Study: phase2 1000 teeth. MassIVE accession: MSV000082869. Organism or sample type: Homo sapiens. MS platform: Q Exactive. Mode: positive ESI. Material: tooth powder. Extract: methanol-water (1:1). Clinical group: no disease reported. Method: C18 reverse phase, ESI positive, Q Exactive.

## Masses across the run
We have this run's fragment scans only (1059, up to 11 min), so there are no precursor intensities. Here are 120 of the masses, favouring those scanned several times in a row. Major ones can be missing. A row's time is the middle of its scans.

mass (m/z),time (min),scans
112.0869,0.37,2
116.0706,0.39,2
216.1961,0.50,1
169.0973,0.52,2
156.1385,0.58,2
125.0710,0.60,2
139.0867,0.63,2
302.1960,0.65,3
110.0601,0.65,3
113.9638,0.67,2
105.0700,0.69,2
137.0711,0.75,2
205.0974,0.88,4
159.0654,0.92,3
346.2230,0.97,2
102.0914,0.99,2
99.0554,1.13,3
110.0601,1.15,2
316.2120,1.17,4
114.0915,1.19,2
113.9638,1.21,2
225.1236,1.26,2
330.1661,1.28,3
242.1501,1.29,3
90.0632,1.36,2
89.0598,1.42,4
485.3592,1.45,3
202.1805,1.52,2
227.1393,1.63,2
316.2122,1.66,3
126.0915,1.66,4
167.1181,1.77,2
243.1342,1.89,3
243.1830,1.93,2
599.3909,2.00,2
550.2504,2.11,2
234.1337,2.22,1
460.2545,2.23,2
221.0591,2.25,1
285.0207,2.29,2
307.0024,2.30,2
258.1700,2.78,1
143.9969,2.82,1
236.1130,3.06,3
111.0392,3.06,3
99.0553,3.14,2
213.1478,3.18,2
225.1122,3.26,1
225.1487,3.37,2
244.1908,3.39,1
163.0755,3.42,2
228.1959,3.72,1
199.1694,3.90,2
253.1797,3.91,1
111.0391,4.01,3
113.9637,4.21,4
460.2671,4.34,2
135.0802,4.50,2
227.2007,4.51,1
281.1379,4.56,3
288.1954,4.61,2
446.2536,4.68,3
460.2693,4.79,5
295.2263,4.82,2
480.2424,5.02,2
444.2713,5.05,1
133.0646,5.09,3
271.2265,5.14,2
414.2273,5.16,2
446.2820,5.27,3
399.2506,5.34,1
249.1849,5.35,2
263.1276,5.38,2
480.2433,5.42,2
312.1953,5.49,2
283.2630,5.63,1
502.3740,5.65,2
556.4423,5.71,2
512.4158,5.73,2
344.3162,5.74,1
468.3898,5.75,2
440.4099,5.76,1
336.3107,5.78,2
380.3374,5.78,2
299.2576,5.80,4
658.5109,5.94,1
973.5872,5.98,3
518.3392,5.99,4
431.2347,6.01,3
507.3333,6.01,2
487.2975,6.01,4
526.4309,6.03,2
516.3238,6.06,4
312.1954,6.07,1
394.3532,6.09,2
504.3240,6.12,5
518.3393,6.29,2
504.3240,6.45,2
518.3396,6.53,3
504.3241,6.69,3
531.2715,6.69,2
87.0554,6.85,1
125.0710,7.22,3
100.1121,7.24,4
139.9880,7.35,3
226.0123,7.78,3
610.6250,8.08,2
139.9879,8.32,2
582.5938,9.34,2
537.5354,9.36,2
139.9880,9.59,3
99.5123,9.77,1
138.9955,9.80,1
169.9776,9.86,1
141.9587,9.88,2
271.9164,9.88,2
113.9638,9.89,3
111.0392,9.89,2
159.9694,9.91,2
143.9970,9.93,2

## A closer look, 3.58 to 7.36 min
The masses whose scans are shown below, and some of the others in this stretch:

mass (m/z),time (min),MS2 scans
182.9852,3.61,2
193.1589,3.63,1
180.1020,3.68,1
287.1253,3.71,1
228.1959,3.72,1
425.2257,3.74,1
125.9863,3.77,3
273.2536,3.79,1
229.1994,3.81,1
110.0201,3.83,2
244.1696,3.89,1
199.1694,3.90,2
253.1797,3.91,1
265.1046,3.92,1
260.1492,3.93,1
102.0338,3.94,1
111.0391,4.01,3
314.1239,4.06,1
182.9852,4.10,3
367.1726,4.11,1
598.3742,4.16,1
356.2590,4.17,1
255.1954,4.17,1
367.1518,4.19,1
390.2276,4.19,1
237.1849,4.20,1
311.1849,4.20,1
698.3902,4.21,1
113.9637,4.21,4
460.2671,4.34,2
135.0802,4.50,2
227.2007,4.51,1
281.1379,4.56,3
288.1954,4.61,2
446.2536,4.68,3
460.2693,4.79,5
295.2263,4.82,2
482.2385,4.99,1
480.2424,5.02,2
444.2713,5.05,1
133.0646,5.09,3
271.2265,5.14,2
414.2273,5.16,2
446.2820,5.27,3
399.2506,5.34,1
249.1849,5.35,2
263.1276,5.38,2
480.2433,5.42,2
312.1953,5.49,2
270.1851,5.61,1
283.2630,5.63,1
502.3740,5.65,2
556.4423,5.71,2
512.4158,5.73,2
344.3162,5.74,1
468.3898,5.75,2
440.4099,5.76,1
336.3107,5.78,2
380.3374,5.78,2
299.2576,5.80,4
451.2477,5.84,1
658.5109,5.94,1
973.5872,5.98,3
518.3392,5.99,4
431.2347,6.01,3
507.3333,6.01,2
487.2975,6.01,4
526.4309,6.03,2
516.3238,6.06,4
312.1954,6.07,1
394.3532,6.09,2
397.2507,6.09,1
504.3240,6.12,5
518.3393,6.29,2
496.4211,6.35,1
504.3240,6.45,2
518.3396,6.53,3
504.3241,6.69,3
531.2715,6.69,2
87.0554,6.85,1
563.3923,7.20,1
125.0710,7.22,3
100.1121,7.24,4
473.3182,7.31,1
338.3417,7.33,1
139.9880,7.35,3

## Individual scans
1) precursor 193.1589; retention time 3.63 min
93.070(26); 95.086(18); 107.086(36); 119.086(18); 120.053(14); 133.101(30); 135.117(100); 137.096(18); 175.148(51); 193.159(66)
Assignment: Likely formula C13H20O ([M+H]+, ion C13H21O+).
Peak assignments:
  193.159 = precursor
  175.148 = C13H19+ (H2O lost)
  137.096 = C9H13O+ (C4H8 lost)
  135.117 = C10H15+ (C3H6O lost)
  133.101 = C10H13+ (C3H8O lost)
  119.086 = C9H11+ (C4H10O lost)
  107.086 = C8H11+ (C5H10O lost)
  95.086 = C7H11+ (C6H10O lost)
  93.070 = C7H9+ (C6H12O lost)
Chance of each structure for C13H20O [M+H]+:
  Ionone, CC(=O)C=CC1C(C)=CCCC1(C)C: 9%
  1-(3-methyl-6-prop-1-en-2-ylcyclohex-2-en-1-yl)propan-2-one, C=C(C)C1CCC(C)=CC1CC(C)=O: 5%
  pseudoionone, CC(=O)C=CC=C(C)CCC=C(C)C: 4%
  other: 82%

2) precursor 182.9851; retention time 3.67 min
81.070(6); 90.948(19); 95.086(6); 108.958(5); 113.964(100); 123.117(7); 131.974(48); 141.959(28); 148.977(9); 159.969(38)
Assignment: Likely inorganic or metal-containing ion.

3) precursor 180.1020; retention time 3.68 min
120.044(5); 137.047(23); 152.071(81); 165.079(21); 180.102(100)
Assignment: [M+H]+ of C10H13NO2; best candidate, uncertain: ethyl 4-(methylamino)benzoate, CCOC(=O)c1ccc(NC)cc1. Likely class: Benzene and substituted derivatives.
Peak assignments:
  180.102 = precursor
  165.079 = C9H11NO2+•
  152.071 = C8H10NO2+ (C2H4 lost)
  137.047 = C7H7NO2+•
  120.044 = C7H6NO+ (C3H8O lost)
Chance of each structure for C10H13NO2 [M+H]+:
  ethyl 4-(methylamino)benzoate, CCOC(=O)c1ccc(NC)cc1: 54%
  other: 46%

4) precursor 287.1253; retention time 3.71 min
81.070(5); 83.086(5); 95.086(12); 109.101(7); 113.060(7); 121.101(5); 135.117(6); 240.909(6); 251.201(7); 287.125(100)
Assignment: Ion formula probably C15H20NaO4+.
Peak assignments:
  287.125 = precursor
  135.117 = C10H15+ (C5H5NaO4 lost)
  121.101 = C9H13+ (C6H7NaO4 lost)
  113.060 = C6H9O2+ (C9H11NaO2 lost)
  109.101 = C8H13+ (C7H7NaO4 lost)
  95.086 = C7H11+ (C8H9NaO4 lost)
  83.086 = C6H11+
  81.070 = C6H9+

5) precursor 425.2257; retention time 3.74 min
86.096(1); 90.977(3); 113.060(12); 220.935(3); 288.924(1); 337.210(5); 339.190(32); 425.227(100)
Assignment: Likely formula C19H34N2O7 ([M+Na]+, ion C19H34N2NaO7+). Likely class: Carboxylic acids and derivatives.
Peak assignments:
  425.227 = precursor
  339.190 = C15H28N2NaO5+ (C4H6O2 lost)
  337.210 = C16H30N2NaO4+ (C3H4O3 lost)
  113.060 = C6H9O2+
  86.096 = C5H12N+
Chance of each structure for C19H34N2O7 [M+Na]+:
  C=C(C)C(=O)OCCOC(=O)NCC(C)(C)CC(C)CCNC(=O)OCCO: 11%
  C=C(C)C(=O)OCCOC(=O)NCCC(C)CC(C)(C)CNC(=O)OCCO: 9%
  C=C(C)C(=O)OCCOC(=O)NCC(C)CC(C)(C)CCNC(=O)OCCO (in silico): 7%
  C=C(C)C(=O)OCCOC(=O)NCCC(C)(C)CC(C)CNC(=O)OCCO (in silico): 6%
  other: 67%

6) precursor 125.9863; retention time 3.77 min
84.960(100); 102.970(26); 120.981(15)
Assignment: Likely calcium adduct ion: CaC3H4NO2+.

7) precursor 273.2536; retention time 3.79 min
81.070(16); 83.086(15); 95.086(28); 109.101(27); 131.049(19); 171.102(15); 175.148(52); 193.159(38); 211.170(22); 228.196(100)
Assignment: Mass differences fit C2H7N to 228.196. By mass alone: 109.101 C8H13+, 95.086 C7H11+, 83.086 C6H11+, 81.070 C6H9+. Formula candidates: C15H33N2O2+, score 0.10. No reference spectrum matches.

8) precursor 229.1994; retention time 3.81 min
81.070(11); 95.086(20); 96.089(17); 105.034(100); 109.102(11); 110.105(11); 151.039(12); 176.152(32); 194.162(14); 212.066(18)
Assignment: Ion formula C13H26NO2+; adduct and structure open. The selected precursor is its M+1 isotope peak.

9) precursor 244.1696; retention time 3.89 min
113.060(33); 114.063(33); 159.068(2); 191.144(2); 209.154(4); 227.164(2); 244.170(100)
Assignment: Ion formula probably C16H22NO+.

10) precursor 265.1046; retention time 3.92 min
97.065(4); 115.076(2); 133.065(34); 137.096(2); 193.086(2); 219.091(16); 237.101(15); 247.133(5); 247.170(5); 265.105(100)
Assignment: Ion formula probably C12H18NaO5+. Another ion of the same compound would help confirm this.

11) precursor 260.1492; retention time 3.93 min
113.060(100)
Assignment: Ion formula probably C12H22NO5+.
Peak assignments:
  113.060 = C6H9O2+ (C6H13NO3 lost)
Chance of each structure for C12H18O5 [M+NH4]+:
  C=C(C)C(=O)OCCOCCOC(=O)C(=C)C: 14%
  other: 86%

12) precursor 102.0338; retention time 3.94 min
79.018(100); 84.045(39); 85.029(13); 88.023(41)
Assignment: Ion formula probably C7H4N+. Another ion of the same compound would help confirm this. Some main peaks are unassigned, so the spectrum may be mixed.

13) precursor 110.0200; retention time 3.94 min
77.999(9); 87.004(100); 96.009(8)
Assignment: Likely inorganic or metal-containing ion. A better scan would help confirm this.

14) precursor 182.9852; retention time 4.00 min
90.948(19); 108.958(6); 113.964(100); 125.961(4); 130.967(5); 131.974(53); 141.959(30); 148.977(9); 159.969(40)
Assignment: Likely inorganic or metal-containing ion.

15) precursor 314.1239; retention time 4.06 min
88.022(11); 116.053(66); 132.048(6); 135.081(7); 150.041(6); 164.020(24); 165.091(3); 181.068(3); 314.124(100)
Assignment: Formula candidates: C15H24NO2S2+, score 0.70. The first would be C15H23NO2S2 as [M+H]+. Under C15H24NO2S2+: fragment formulas: 181.068 C10H13OS+, 165.091 C10H13O2+, 164.020 C5H10NOS2+, 150.041 C5H12NS2+, 135.081 C9H11O+, 132.048 C5H10NOS+, 116.053 C5H10NS+, 88.022 C3H6NS+. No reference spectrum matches.

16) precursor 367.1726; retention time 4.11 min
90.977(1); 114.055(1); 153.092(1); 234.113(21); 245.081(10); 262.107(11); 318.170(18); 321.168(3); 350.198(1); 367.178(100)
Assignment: Mass differences fit CH2O2 to 321.168. By mass alone: 114.055 C5H8NO2+. No formula scored well. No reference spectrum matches.

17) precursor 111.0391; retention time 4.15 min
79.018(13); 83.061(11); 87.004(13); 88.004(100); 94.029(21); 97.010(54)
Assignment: No formula scored well. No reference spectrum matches.

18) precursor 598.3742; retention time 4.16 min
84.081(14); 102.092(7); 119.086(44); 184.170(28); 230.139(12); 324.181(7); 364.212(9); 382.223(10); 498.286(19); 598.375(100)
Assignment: Formula candidates: C35H52NO7+, score 0.79. Under C35H52NO7+: fragment formulas: 498.286 C29H40NO6+, 382.223 C20H32NO6+, 364.212 C20H30NO5+, 324.181 C17H26NO5+, 230.139 C11H20NO4+, 184.170 C11H22NO+, 119.086 C9H11+. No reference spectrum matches.

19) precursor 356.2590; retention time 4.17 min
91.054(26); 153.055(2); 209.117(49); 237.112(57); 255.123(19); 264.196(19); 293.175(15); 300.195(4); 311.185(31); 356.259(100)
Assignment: Ion formula probably C23H34NO2+. A better scan would help confirm this.

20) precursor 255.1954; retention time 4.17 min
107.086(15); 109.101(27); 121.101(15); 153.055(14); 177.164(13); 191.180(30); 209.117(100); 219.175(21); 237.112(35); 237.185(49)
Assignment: Ion formula C15H27O3+; adduct and structure open.
Peak assignments:
  237.185 = C15H25O2+ (H2O lost)
  219.175 = C15H23O+ (2 H2O lost)
  191.180 = C14H23+ (CH2O2 + H2O lost)
  177.164 = C13H21+ (C2H6O3 lost)
  121.101 = C9H13+ (C6H14O3 lost)
  109.101 = C8H13+ (C7H14O3 lost)
  107.086 = C8H11+ (C7H16O3 lost)

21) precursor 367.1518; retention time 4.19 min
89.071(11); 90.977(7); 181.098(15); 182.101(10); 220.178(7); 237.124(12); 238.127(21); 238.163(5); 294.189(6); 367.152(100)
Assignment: Ion formula C20H24NaO5+; adduct and structure open. Another ion of the same compound would help confirm this.

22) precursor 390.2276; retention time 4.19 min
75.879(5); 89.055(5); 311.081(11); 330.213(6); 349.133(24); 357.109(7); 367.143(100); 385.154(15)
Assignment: Ion formula C22H32NO5+; adduct and structure open. A better scan would help confirm this. Some main peaks are unassigned, so the spectrum may be mixed.

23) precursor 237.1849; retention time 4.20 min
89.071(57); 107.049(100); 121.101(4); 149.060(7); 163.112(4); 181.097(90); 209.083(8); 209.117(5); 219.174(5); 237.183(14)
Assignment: Likely formula C15H24O2 ([M+H]+, ion C15H25O2+). Some main peaks are unassigned, so the spectrum may be mixed.

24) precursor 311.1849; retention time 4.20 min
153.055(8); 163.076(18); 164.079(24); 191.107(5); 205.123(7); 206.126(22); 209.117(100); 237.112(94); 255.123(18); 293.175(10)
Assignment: Ion formula probably C17H27O5+.
Peak assignments:
  293.175 = C17H25O4+ (H2O lost)
  255.123 = C13H19O5+ (C4H8 lost)
  237.112 = C13H17O4+ (C4H10O lost)
  209.117 = C12H17O3+ (C5H10O2 lost)
  205.123 = C13H17O2+ (C4H10O3 lost)
  191.107 = C12H15O2+ (C5H12O3 lost)
  163.076 = C10H11O2+ (C7H16O3 lost)
  153.055 = C8H9O3+ (C9H18O2 lost)

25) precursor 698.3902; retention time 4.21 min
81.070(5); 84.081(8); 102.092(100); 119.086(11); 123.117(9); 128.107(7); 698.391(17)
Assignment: Formula candidates: C39H56NO10+, score 0.61. Under C39H56NO10+: assigned ions: 128.107 C7H14NO+, 123.117 C9H15+, 119.086 C9H11+, 102.092 C5H12NO+, 84.081 C5H10N+, 81.070 C6H9+. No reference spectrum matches.

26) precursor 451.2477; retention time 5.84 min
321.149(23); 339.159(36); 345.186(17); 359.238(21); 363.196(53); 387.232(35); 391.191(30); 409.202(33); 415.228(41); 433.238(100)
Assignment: Ion formula C28H35O5+; adduct and structure open.
Peak assignments:
  433.238 = C28H33O4+ (H2O lost)
  415.228 = C28H31O3+ (2 H2O lost)
  409.202 = C25H29O5+ (C3H6 lost)
  391.191 = C25H27O4+ (C3H8O lost)
  387.232 = C27H31O2+ (CH2O2 + H2O lost)
  363.196 = C24H27O3+ (C4H8O2 lost)
  359.238 = C26H31O+ (C2H4O4 lost)
  345.186 = C24H25O2+ (C4H10O3 lost)
  339.159 = C21H23O4+ (C7H12O lost)
  321.149 = C21H21O3+ (C7H14O2 lost)

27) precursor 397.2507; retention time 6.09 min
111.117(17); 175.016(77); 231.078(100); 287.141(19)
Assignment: Ion formula C24H38KO2+; adduct and structure open. Another ion of the same compound would help confirm this.
Peak assignments:
  287.141 = C16H24KO2+ (C8H14 lost)
  231.078 = C12H16KO2+ (C12H22 lost)
  175.016 = C8H8KO2+
  111.117 = C8H15+

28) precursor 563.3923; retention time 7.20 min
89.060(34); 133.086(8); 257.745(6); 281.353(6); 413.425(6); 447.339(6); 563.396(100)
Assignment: Likely formula C31H56O7 ([M+Na]+, ion C31H56NaO7+). Likely class: Fatty Acyls. Another ion of the same compound would help confirm this.

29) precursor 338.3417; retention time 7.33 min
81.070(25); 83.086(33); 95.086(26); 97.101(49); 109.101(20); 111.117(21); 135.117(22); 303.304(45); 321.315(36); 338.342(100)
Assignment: [M+H]+ of FA 22:1 amide, C22H43NO.
Peak assignments:
  338.342 = precursor
  321.315 = C22H41O+ (NH3 lost)
  303.304 = C22H39+ (H2O + NH3 lost)
  135.117 = C10H15+
  111.117 = C8H15+
  109.101 = C8H13+
  97.101 = C7H13+
  95.086 = C7H11+
  83.086 = C6H11+
  81.070 = C6H9+

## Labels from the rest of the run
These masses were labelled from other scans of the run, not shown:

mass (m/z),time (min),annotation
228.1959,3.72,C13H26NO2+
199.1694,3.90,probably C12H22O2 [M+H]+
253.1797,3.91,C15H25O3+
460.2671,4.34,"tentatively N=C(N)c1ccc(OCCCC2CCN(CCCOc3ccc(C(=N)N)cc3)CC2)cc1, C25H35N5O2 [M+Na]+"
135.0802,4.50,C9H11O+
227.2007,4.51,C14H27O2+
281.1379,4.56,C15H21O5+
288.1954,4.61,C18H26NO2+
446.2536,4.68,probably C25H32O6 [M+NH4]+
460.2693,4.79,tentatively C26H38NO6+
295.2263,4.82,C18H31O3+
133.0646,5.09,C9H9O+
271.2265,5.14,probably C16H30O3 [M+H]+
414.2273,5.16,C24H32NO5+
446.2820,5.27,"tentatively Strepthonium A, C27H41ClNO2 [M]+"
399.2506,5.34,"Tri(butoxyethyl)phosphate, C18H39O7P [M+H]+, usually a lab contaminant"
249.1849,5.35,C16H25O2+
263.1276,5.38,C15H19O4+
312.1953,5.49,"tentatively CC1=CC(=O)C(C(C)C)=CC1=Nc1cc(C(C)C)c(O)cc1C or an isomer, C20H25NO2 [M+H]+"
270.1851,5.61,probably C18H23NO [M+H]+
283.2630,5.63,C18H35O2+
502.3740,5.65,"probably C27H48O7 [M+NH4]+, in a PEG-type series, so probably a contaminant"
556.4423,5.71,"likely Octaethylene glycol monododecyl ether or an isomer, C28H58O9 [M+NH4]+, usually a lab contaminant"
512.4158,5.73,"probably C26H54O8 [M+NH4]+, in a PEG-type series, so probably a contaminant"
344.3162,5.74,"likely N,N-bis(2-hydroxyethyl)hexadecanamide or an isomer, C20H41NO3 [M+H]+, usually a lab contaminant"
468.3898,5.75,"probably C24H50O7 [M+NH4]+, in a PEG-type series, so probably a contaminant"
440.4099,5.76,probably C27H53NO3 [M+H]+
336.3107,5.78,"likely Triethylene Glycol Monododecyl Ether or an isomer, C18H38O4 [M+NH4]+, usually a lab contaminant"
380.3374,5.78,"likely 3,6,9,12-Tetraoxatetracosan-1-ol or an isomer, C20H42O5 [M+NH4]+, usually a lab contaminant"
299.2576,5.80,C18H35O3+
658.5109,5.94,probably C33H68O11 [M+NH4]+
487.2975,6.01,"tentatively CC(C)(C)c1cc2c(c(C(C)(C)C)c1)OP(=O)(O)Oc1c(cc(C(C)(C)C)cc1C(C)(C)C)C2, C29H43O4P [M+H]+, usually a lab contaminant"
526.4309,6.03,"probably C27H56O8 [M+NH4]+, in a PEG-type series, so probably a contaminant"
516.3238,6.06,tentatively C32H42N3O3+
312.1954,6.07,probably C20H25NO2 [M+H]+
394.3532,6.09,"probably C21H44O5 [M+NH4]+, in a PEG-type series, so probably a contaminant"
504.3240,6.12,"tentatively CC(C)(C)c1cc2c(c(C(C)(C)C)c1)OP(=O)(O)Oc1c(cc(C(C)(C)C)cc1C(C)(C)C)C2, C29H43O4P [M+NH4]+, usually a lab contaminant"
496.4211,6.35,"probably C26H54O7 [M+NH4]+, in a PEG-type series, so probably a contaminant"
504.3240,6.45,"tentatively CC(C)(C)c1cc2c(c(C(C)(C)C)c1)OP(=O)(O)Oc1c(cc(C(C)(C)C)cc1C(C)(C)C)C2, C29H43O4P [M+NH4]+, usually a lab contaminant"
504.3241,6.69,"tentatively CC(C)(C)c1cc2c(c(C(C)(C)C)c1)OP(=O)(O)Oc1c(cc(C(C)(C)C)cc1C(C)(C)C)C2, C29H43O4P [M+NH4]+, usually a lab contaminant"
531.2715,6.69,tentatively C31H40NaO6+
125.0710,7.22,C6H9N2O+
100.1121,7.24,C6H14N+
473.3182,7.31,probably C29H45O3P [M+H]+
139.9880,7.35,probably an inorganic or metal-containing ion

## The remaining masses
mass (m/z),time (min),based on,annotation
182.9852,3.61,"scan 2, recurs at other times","probably an inorganic or metal-containing ion (perhaps background, or a peak's tail)"
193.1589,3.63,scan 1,probably C13H20O [M+H]+
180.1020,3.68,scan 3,"tentatively ethyl 4-(methylamino)benzoate, C10H13NO2 [M+H]+"
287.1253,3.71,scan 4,tentatively C15H20NaO4+
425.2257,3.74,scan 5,probably C19H34N2O7 [M+Na]+
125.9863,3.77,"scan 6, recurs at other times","probably a calcium adduct ion (perhaps background, or a peak's tail)"
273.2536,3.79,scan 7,unassigned
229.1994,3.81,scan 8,perhaps an isotope peak of C13H26NO2+
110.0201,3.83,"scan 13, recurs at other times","probably an inorganic or metal-containing ion (perhaps background, or a peak's tail)"
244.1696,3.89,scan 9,tentatively C16H22NO+
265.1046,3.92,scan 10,tentatively C12H18NaO5+
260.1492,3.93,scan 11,tentatively C12H22NO5+
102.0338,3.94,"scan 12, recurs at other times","tentatively C7H4N+ (the spectrum may be mixed) (perhaps background, or a peak's tail)"
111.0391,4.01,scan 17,unassigned
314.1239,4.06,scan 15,unassigned
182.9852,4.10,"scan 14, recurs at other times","probably an inorganic or metal-containing ion (perhaps background, or a peak's tail)"
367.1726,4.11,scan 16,unassigned
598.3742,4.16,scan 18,unassigned
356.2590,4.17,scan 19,tentatively C23H34NO2+
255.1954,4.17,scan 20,C15H27O3+
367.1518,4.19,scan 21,probably C20H24NaO5+
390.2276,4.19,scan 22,probably C22H32NO5+ (the spectrum may be mixed)
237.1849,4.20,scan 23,probably C15H24O2 [M+H]+ (the spectrum may be mixed)
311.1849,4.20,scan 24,tentatively C17H27O5+
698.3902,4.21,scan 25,unassigned
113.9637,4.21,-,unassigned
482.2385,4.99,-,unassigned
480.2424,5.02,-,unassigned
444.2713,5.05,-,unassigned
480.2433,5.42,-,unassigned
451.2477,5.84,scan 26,C28H35O5+
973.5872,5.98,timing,"probably [2M+H]+ of the molecule that gives 487.2975 (C29H43O4P), usually a lab contaminant"
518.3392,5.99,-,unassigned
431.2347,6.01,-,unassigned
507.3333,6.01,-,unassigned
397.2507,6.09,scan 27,probably C24H38KO2+
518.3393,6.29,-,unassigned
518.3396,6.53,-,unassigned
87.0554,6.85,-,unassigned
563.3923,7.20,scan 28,probably C31H56O7 [M+Na]+
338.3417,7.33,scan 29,"FA 22:1 amide, C22H43NO [M+H]+, usually a lab contaminant"

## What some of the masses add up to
- At 6.01 min, 2 masses probably come from one molecule, tentatively CC(C)(C)c1cc2c(c(C(C)(C)C)c1)OP(=O)(O)Oc1c(cc(C(C)(C)C)cc1C(C)(C)C)C2 (C29H43O4P), usually a lab contaminant: 487.2975 [M+H]+ and 973.5872 [2M+H]+.